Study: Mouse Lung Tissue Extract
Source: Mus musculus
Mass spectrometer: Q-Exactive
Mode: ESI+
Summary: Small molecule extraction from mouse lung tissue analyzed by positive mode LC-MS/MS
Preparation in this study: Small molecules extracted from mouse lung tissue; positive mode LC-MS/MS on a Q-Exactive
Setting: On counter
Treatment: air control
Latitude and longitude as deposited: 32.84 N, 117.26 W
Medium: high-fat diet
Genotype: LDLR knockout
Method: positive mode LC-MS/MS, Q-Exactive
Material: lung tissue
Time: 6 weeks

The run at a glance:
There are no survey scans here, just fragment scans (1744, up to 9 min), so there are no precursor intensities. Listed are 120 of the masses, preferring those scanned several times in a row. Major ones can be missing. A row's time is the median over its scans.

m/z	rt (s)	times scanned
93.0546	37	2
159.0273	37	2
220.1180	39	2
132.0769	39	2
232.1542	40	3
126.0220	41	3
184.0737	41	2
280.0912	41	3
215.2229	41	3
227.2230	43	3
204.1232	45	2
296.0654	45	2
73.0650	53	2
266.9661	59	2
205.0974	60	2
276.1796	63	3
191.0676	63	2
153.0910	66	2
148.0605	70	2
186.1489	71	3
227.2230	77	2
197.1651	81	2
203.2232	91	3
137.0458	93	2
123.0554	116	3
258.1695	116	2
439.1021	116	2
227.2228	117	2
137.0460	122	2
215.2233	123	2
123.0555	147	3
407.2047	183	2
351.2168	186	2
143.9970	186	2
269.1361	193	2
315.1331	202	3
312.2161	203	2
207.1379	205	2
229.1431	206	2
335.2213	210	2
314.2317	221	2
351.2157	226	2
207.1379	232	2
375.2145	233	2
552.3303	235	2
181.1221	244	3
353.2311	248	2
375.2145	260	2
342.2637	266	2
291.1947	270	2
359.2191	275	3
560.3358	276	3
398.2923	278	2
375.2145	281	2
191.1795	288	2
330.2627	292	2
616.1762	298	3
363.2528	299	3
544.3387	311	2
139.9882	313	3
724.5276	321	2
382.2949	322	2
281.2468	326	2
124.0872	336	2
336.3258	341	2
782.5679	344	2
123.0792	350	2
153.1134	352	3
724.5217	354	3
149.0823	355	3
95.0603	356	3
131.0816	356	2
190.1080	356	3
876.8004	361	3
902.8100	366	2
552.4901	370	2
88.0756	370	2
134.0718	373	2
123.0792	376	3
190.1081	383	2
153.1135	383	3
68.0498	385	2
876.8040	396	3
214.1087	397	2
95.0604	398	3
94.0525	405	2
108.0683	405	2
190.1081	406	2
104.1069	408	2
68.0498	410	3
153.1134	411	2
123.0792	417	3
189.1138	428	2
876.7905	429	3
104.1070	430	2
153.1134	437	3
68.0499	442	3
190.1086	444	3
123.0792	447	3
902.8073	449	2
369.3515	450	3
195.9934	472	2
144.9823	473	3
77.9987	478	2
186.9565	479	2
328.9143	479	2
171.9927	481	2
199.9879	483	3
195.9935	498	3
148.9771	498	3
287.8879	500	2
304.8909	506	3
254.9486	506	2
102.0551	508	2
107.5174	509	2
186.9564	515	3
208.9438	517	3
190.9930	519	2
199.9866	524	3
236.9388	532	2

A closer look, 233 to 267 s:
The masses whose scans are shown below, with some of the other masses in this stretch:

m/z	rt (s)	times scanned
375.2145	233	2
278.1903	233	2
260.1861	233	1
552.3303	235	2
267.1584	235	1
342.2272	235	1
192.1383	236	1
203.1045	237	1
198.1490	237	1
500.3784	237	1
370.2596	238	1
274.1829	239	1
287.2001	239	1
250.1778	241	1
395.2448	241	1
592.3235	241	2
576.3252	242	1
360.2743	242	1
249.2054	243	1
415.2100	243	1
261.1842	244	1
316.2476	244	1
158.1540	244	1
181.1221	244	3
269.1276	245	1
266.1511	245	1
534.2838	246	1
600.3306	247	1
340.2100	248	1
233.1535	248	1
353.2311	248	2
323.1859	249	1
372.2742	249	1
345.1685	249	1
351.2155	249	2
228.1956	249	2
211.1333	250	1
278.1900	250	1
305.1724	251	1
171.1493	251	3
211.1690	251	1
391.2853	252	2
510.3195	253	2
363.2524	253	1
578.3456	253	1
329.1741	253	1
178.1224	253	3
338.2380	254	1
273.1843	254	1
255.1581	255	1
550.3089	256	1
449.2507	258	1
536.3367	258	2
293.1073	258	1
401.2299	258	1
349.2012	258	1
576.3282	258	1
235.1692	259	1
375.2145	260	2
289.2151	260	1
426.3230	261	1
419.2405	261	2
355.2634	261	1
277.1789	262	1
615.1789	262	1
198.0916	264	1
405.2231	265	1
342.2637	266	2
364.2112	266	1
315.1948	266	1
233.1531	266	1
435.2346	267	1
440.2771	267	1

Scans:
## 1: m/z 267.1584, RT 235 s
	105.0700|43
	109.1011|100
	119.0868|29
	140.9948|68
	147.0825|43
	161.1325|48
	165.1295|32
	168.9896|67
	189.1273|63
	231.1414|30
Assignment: Composition C15H23O4+; not identified further. Confidence 0.99.
Assigned peaks:
  105.0700 C8H9+
  109.1011 C8H13+
  119.0868 C9H11+
  161.1325 C12H17+
  189.1273 C13H17O+

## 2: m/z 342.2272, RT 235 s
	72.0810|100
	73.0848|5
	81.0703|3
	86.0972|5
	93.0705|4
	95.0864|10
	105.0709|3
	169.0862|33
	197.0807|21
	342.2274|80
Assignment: Ion formula probably C18H32NO5+. This spectrum alone may not be enough to confirm it. Confidence 0.67.
Assigned peaks:
  93.0705 C7H9+
  95.0864 C7H11+
  169.0862 C9H13O3+
  197.0807 C10H13O4+
  342.2274 C18H32NO5+ (precursor)

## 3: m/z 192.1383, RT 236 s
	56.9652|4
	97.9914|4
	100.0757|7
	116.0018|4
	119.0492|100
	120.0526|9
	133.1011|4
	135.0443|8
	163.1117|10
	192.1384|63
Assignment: Composition C12H18NO+; not identified further. Confidence 1.00. Likely class: Benzene and substituted derivatives.
Assigned peaks:
  100.0757 C5H10NO+
  119.0492 C8H7O+
  163.1117 C11H15O+
  192.1384 C12H18NO+ (precursor)

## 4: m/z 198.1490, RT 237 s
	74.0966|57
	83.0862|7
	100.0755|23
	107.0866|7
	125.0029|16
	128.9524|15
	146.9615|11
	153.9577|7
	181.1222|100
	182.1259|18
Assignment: Composition C11H20NO2+; not identified further. Confidence 0.99.
Assigned peaks:
  74.0966 C4H12N+
  83.0862 C6H11+
  100.0755 C5H10NO+
  107.0866 C8H11+
  181.1222 C11H17O2+

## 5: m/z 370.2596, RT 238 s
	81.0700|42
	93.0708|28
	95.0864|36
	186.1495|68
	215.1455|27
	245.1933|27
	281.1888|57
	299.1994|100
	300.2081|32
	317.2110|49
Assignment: Composition C20H36NO5+; not identified further. Confidence 0.99.
Assigned peaks:
  81.0700 C6H9+
  93.0708 C7H9+
  95.0864 C7H11+
  186.1495 C10H20NO2+
  281.1888 C20H25O+
  299.1994 C20H27O2+
  300.2081 C20H28O2+•
  317.2110 C20H29O3+

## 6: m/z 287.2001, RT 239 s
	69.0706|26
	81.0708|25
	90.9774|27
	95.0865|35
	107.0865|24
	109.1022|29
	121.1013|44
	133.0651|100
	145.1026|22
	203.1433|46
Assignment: Composition C19H27O2+; not identified further. Confidence 0.99.
Assigned peaks:
  69.0706 C5H9+
  81.0708 C6H9+
  95.0865 C7H11+
  107.0865 C8H11+
  109.1022 C8H13+
  121.1013 C9H13+
  133.0651 C9H9O+
  203.1433 C14H19O+

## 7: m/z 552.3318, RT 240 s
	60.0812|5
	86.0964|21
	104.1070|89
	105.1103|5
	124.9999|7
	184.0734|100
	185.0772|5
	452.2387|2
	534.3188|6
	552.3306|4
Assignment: Tentatively the lipid LPC 18:2;O2 (C26H50NO9P, [M+H]+). Confidence 0.91.
Assigned peaks:
  60.0812 C3H10N+
  86.0964 C5H12N+
  104.1070 C5H14NO+
  124.9999 C2H6O4P+
  184.0734 C5H15NO4P+
  534.3188 C26H49NO8P+
  552.3306 C26H51NO9P+ (precursor)

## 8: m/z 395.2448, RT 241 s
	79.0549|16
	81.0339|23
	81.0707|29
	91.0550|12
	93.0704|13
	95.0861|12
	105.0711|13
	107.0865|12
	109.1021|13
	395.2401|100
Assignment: Ion formula probably C22H35O6+. Confidence 0.54.
Assigned peaks:
  79.0549 C6H7+
  81.0339 C5H5O+
  81.0707 C6H9+
  91.0550 C7H7+
  93.0704 C7H9+
  95.0861 C7H11+
  105.0711 C8H9+
  107.0865 C8H11+
  109.1021 C8H13+
  395.2401 C22H35O6+ (precursor)

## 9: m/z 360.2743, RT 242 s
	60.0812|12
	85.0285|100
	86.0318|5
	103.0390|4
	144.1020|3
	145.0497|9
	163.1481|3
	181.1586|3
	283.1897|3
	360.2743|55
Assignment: acylcarnitine; CAR 12:0;O; C19H37NO5; [M+H]+.
Assigned peaks:
  60.0812 C3H10N+
  85.0285 C4H5O2+
  103.0390 C4H7O3+
  145.0497 C6H9O4+
  360.2743 C19H38NO5+ (precursor)

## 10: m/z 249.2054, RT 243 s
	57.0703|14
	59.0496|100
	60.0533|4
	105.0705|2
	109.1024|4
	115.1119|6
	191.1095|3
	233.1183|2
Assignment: Ion C13H29O4+, likely [M+H]+ of C13H28O4; structure open. Confidence 0.97. Likely class: Organooxygen compounds.
Possible structures for C13H28O4 [M+H]+ (probability):
  2-[2-(2-butoxypropoxy)propoxy]propan-1-ol, CCCCOC(C)COC(C)COC(C)CO, p=0.06
  3-[3-(3-butoxypropoxy)propoxy]propan-1-ol, CCCCOCCCOCCCOCCCO, p=0.06
  something else, p=0.88
Assigned peaks:
  57.0703 C4H9+
  59.0496 C3H7O+
  115.1119 C7H15O+

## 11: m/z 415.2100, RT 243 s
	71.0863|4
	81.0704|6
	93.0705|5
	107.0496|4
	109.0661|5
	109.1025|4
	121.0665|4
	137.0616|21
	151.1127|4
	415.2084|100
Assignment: Ion formula probably C22H32NaO6+. This ion alone may not settle the call.

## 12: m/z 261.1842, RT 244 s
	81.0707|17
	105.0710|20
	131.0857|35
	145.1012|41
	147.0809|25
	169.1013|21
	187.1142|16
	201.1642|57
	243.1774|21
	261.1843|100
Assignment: Tentatively the lipid FA 17:4;O (C17H26O3, [M+H-H2O]+). Confidence 0.52.
Assigned peaks:
  81.0707 C6H9+
  105.0710 C8H9+
  131.0857 C10H11+
  145.1012 C11H13+
  147.0809 C10H11O+
  201.1642 C15H21+
  261.1843 C17H25O2+ (precursor)

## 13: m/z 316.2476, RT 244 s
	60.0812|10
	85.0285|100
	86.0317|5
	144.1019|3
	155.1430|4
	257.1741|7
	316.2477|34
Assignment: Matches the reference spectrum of CAR 10:0: C17H33NO4, ion [M+H]+. Class: acylcarnitine.
Assigned peaks:
  60.0812 C3H10N+
  85.0285 C4H5O2+
  144.1019 C7H14NO2+
  155.1430 C10H19O+
  257.1741 C14H25O4+
  316.2477 C17H34NO4+ (precursor)

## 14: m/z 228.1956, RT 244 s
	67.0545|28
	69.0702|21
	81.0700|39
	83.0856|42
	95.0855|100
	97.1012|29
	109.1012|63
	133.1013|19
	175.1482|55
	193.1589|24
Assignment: Composition C13H26NO2+; not identified further. Confidence 1.00. Likely class: Fatty Acyls.
Assigned peaks:
  67.0545 C5H7+
  69.0702 C5H9+
  81.0700 C6H9+
  83.0856 C6H11+
  95.0855 C7H11+
  97.1012 C7H13+
  109.1012 C8H13+
  133.1013 C10H13+
  175.1482 C13H19+
  193.1589 C13H21O+

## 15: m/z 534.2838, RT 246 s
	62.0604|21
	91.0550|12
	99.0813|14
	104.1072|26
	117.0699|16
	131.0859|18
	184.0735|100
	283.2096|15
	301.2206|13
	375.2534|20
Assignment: By mass alone: 131.0859 C10H11+, 117.0699 C9H9+, 104.1072 C5H14NO+, 99.0813 C6H11O+, 91.0550 C7H7+, 62.0604 C2H8NO+.

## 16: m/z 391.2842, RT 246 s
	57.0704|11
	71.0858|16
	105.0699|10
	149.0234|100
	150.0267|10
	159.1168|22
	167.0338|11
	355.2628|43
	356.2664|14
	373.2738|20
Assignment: Composition C24H39O4+; not identified further. Confidence 1.00. Likely class: Steroids and steroid derivatives.
Assigned peaks:
  57.0704 C4H9+
  71.0858 C5H11+
  105.0699 C8H9+
  149.0234 C8H5O3+
  159.1168 C12H15+
  167.0338 C8H7O4+
  355.2628 C24H35O2+
  373.2738 C24H37O3+

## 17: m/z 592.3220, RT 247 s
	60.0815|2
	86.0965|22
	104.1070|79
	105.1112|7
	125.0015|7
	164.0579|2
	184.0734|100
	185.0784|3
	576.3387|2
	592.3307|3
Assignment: Tentatively 2-(prostaglandin H2)-glycero-3-phosphocholine, CCCCCC(O)C=CC1C2CC(OO2)C1CC=CCCCC(=O)OC(CO)COP(=O)([O-])OCC[N+](C)(C)C or a related isomer (C28H50NO10P, [M+H]+). Confidence 0.51. Likely class: Fatty Acyls.
Possible structures for C28H50NO10P [M+H]+ (probability):
  2-(prostaglandin H2)-glycero-3-phosphocholine, CCCCCC(O)C=CC1C2CC(OO2)C1CC=CCCCC(=O)OC(CO)COP(=O)([O-])OCC[N+](C)(C)C, p=0.16
  2-(prostaglandin E2)-glycero-3-phosphocholine, CCCCCC(O)C=CC1C(O)CC(=O)C1CC=CCCCC(=O)OC(CO)COP(=O)([O-])OCC[N+](C)(C)C, p=0.12
  something else, p=0.72
Assigned peaks:
  86.0965 C5H12N+
  104.1070 C5H14NO+
  184.0734 C5H15NO4P+
  592.3307 C28H51NO10P+ (precursor)

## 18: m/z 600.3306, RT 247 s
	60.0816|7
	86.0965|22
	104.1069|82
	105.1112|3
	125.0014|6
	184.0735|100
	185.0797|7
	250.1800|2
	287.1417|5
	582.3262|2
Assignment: Ion C30H51NO9P+, likely [M+H]+ of C30H50NO9P; structure open. Confidence 0.73. Likely class: Glycerophospholipids.
Assigned peaks:
  60.0816 C3H10N+
  86.0965 C5H12N+
  104.1069 C5H14NO+
  184.0735 C5H15NO4P+

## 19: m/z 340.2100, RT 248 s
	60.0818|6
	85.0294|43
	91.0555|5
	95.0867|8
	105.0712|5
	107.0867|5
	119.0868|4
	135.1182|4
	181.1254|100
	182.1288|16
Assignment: CAR 11:3;O, C18H29NO5, [M+H]+; acylcarnitine by its class-specific fragments.
Assigned peaks:
  60.0818 C3H10N+
  85.0294 C4H5O2+
  91.0555 C7H7+
  95.0867 C7H11+
  107.0867 C8H11+

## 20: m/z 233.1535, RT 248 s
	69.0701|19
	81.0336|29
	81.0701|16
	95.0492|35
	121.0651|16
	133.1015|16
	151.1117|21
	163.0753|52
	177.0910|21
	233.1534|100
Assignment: Composition C15H21O2+; not identified further. Confidence 1.00.
Assigned peaks:
  69.0701 C5H9+
  81.0336 C5H5O+
  81.0701 C6H9+
  95.0492 C6H7O+
  121.0651 C8H9O+
  133.1015 C10H13+
  151.1117 C10H15O+
  163.0753 C10H11O2+
  177.0910 C11H13O2+
  233.1534 C15H21O2+ (precursor)

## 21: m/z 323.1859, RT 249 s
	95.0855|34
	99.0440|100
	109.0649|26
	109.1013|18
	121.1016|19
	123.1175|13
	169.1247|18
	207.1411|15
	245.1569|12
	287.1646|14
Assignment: Composition C18H27O5+; not identified further. Confidence 0.97.
Assigned peaks:
  95.0855 C7H11+
  99.0440 C5H7O2+
  109.0649 C7H9O+
  109.1013 C8H13+
  121.1016 C9H13+
  123.1175 C9H15+
  287.1646 C18H23O3+

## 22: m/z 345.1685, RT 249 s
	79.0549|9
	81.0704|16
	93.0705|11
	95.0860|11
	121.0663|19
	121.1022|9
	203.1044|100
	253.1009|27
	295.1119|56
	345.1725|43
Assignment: Composition C18H26NaO5+; not identified further. This ion alone may not settle the call. Confidence 0.95.
Assigned peaks:
  79.0549 C6H7+
  81.0704 C6H9+
  93.0705 C7H9+
  95.0860 C7H11+
  121.1022 C9H13+
  203.1044 C11H16NaO2+

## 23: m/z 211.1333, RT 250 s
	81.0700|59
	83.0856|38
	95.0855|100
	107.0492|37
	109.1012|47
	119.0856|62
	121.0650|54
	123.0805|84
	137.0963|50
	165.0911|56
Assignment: Composition C12H19O3+; not identified further. Confidence 1.00.
Assigned peaks:
  81.0700 C6H9+
  83.0856 C6H11+
  95.0855 C7H11+
  107.0492 C7H7O+
  109.1012 C8H13+
  119.0856 C9H11+
  121.0650 C8H9O+
  123.0805 C8H11O+
  137.0963 C9H13O+
  165.0911 C10H13O2+

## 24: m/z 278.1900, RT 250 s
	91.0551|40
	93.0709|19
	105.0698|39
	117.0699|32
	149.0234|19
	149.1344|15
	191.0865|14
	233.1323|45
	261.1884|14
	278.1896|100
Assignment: Composition C20H24N+; not identified further. Confidence 1.00. Likely class: Dibenzocycloheptenes.
Assigned peaks:
  91.0551 C7H7+
  93.0709 C7H9+
  105.0698 C8H9+
  117.0699 C9H9+
  191.0865 C15H11+
  233.1323 C18H17+
  278.1896 C20H24N+ (precursor)

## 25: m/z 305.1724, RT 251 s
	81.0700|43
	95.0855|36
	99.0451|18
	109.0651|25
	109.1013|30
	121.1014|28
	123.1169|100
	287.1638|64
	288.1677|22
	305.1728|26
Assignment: Tentative formulas, best first: C18H25O4+ 0.72; C16H26NaO4+ 0.14. Assuming C18H25O4+: peaks explained: 287.1638 C18H23O3+, 123.1169 C9H15+, 121.1014 C9H13+, 109.1013 C8H13+, 109.0651 C7H9O+, 99.0451 C5H7O2+, 95.0855 C7H11+, 81.0700 C6H9+.

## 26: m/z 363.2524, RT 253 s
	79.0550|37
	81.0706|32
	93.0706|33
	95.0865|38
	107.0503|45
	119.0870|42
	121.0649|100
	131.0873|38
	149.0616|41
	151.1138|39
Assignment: Composition C22H35O4+; not identified further. Confidence 0.98.
Assigned peaks:
  79.0550 C6H7+
  81.0706 C6H9+
  93.0706 C7H9+
  95.0865 C7H11+
  107.0503 C7H7O+
  121.0649 C8H9O+

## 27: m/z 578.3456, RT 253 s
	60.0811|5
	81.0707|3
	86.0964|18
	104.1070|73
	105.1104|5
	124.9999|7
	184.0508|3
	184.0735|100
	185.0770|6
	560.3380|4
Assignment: Probably PC 20:2;O, C28H52NO9P, as [M+H]+. Confidence 0.83.
Assigned peaks:
  60.0811 C3H10N+
  86.0964 C5H12N+
  104.1070 C5H14NO+
  124.9999 C2H6O4P+
  184.0735 C5H15NO4P+

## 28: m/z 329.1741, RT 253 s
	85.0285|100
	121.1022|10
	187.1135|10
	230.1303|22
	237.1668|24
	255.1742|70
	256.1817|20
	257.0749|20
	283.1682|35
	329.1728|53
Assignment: Composition C20H25O4+; not identified further. Confidence 0.99.
Assigned peaks:
  85.0285 C4H5O2+
  121.1022 C9H13+
  230.1303 C15H18O2+•
  255.1742 C18H23O+
  256.1817 C18H24O+•
  283.1682 C19H23O2+
  329.1728 C20H25O4+ (precursor)

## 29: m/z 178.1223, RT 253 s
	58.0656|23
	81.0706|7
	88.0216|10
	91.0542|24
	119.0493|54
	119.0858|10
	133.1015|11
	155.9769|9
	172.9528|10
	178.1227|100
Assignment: Composition C11H16NO+; not identified further. Confidence 1.00.
Possible structures for C11H16NO [M]+ (probability):
  (3-formylphenyl)methyl-trimethylazanium, C[N+](C)(C)Cc1cccc(C=O)c1, p=0.08
  (2-formylphenyl)methyl-trimethylazanium, C[N+](C)(C)Cc1ccccc1C=O, p=0.05
  something else, p=0.87
Assigned peaks:
  58.0656 C3H8N+
  81.0706 C6H9+
  91.0542 C7H7+
  119.0493 C8H7O+
  119.0858 C9H11+
  133.1015 C10H13+
  178.1227 C11H16NO+ (precursor)

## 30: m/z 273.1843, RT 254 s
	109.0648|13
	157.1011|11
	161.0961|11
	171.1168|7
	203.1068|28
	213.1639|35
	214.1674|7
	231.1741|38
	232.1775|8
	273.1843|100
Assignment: Composition C18H25O2+; not identified further. Confidence 1.00.
Assigned peaks:
  109.0648 C7H9O+
  157.1011 C12H13+
  161.0961 C11H13O+
  171.1168 C13H15+
  203.1068 C13H15O2+
  213.1639 C16H21+
  231.1741 C16H23O+
  273.1843 C18H25O2+ (precursor)

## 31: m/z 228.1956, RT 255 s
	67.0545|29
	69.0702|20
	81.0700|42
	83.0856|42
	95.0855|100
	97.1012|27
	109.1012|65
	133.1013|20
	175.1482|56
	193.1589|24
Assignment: Composition C13H26NO2+; not identified further. Confidence 1.00. Likely class: Fatty Acyls.
Assigned peaks:
  67.0545 C5H7+
  69.0702 C5H9+
  81.0700 C6H9+
  83.0856 C6H11+
  95.0855 C7H11+
  97.1012 C7H13+
  109.1012 C8H13+
  133.1013 C10H13+
  175.1482 C13H19+
  193.1589 C13H21O+

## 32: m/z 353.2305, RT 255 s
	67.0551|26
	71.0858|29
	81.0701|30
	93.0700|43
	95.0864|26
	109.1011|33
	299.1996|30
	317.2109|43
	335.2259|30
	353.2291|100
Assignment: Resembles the [M+H-H2O]+ spectrum of alprostadil (CCCCCC(O)C=CC1C(O)CC(=O)C1CCCCCCC(=O)O, m/z 337.2373); the precursor differs by +O. (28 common, 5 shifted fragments) That gives C20H33O5+. The formula is firmer than the structure.
Assigned peaks:
  67.0551 C5H7+
  81.0701 C6H9+
  93.0700 C7H9+
  95.0864 C7H11+
  109.1011 C8H13+
  299.1996 C20H27O2+
  317.2109 C20H29O3+
  353.2291 C20H33O5+ (precursor)

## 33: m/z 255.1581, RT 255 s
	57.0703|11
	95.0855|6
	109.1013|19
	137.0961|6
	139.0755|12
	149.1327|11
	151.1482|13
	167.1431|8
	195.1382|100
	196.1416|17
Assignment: Composition C14H23O4+; not identified further. Confidence 0.99.
Assigned peaks:
  57.0703 C4H9+
  95.0855 C7H11+
  109.1013 C8H13+
  137.0961 C9H13O+
  139.0755 C8H11O2+
  149.1327 C11H17+
  151.1482 C11H19+
  167.1431 C11H19O+
  195.1382 C12H19O2+

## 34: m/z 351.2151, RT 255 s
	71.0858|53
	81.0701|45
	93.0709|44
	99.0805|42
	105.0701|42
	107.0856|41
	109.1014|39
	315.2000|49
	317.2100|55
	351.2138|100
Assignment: Composition C20H31O5+; not identified further.

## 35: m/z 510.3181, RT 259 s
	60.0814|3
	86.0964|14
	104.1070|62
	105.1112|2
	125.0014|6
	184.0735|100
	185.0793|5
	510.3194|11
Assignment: Tentatively the lipid LPC 16:1;O (C24H48NO8P, [M+H]+). Confidence 0.95.
Assigned peaks:
  86.0964 C5H12N+
  104.1070 C5H14NO+
  184.0735 C5H15NO4P+
  510.3194 C24H49NO8P+ (precursor)

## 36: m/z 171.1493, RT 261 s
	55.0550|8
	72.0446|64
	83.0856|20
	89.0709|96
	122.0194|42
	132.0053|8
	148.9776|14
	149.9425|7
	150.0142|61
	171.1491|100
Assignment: Tentatively 3-Cyclohexyl-1,1-dimethylurea, CN(C)C(=O)NC1CCCCC1 (C9H18N2O, [M+H]+). Confidence 0.62.
Possible structures for C9H18N2O [M+H]+ (probability):
  3-Cyclohexyl-1,1-dimethylurea, CN(C)C(=O)NC1CCCCC1, p=0.62
  something else, p=0.38
Assigned peaks:
  55.0550 C4H7+
  72.0446 C3H6NO+
  83.0856 C6H11+
  89.0709 C3H9N2O+
  171.1491 C9H19N2O+ (precursor)

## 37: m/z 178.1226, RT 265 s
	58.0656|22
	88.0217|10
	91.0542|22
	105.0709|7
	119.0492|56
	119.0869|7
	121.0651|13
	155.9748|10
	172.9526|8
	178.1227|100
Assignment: Ion C11H16NO+, likely [M+H]+ of C11H15NO; structure open. Confidence 0.97.
Assigned peaks:
  58.0656 C3H8N+
  91.0542 C7H7+
  105.0709 C8H9+
  119.0492 C8H7O+
  121.0651 C8H9O+
  178.1227 C11H16NO+ (precursor)

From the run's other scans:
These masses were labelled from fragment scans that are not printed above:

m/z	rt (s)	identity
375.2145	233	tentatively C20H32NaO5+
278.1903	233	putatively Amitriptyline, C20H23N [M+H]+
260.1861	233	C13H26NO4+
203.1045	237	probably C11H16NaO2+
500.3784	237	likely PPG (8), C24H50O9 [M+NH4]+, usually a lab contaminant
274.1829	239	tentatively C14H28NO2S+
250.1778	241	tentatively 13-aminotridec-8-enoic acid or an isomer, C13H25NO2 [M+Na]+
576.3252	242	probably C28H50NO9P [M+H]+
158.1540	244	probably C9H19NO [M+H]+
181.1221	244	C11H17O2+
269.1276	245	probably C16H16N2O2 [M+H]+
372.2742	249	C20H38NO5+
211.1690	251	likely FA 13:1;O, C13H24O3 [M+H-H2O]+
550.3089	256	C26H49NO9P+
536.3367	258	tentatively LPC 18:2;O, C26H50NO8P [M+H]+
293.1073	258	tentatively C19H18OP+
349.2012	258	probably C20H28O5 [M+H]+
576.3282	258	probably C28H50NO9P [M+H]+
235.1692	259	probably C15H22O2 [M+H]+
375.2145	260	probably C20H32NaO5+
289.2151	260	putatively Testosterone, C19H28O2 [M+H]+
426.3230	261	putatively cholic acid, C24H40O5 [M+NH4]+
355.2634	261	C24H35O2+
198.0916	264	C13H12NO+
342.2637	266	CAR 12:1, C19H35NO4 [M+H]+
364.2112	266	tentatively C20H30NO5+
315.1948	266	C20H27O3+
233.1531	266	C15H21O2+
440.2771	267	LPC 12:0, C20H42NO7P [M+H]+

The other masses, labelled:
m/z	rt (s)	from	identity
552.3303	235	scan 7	tentatively LPC 18:2;O2, C26H50NO9P [M+H]+
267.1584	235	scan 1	C15H23O4+
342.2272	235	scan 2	tentatively C18H32NO5+
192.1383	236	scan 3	C12H18NO+
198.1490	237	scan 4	C11H20NO2+
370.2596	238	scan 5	C20H36NO5+
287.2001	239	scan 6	C19H27O2+
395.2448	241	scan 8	tentatively C22H35O6+
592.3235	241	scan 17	tentatively 2-(prostaglandin H2)-glycero-3-phosphocholine or an isomer, C28H50NO10P [M+H]+
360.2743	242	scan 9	CAR 12:0;O, C19H37NO5 [M+H]+
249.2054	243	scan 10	probably C13H28O4 [M+H]+
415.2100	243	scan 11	tentatively C22H32NaO6+
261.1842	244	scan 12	tentatively FA 17:4;O, C17H26O3 [M+H-H2O]+
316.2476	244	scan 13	putatively CAR 10:0, C17H33NO4 [M+H]+
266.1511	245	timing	probably [M+K]+ of the molecule that gives 250.1778 (tentatively 13-aminotridec-8-enoic acid or an isomer)
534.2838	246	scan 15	unlabelled
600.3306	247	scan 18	probably C30H50NO9P [M+H]+
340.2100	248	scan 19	CAR 11:3;O, C18H29NO5 [M+H]+
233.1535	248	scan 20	C15H21O2+
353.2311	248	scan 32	C20H33O5+
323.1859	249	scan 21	C18H27O5+
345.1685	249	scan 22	probably C18H26NaO5+
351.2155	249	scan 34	probably C20H31O5+
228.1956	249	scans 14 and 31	C13H26NO2+
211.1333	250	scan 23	C12H19O3+
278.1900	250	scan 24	C20H24N+
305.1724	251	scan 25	unlabelled
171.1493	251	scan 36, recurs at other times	tentatively 3-Cyclohexyl-1,1-dimethylurea, C9H18N2O [M+H]+ (perhaps background, or a peak's tail)
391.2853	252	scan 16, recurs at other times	C24H39O4+ (perhaps background, or a peak's tail)
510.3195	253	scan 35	tentatively LPC 16:1;O, C24H48NO8P [M+H]+
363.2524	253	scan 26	C22H35O4+
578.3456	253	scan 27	likely PC 20:2;O, C28H52NO9P [M+H]+
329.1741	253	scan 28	C20H25O4+
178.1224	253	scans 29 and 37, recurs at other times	probably C11H15NO [M+H]+ (perhaps background, or a peak's tail)
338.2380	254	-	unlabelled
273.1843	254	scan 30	C18H25O2+
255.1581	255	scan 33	C14H23O4+
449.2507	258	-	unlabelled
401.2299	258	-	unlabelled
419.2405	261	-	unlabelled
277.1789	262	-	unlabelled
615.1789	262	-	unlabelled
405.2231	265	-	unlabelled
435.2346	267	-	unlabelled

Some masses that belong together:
- At 241 s, 2 masses probably come from one molecule, tentatively 13-aminotridec-8-enoic acid or an isomer (C13H25NO2): 250.1778 [M+Na]+ and 266.1511 [M+K]+.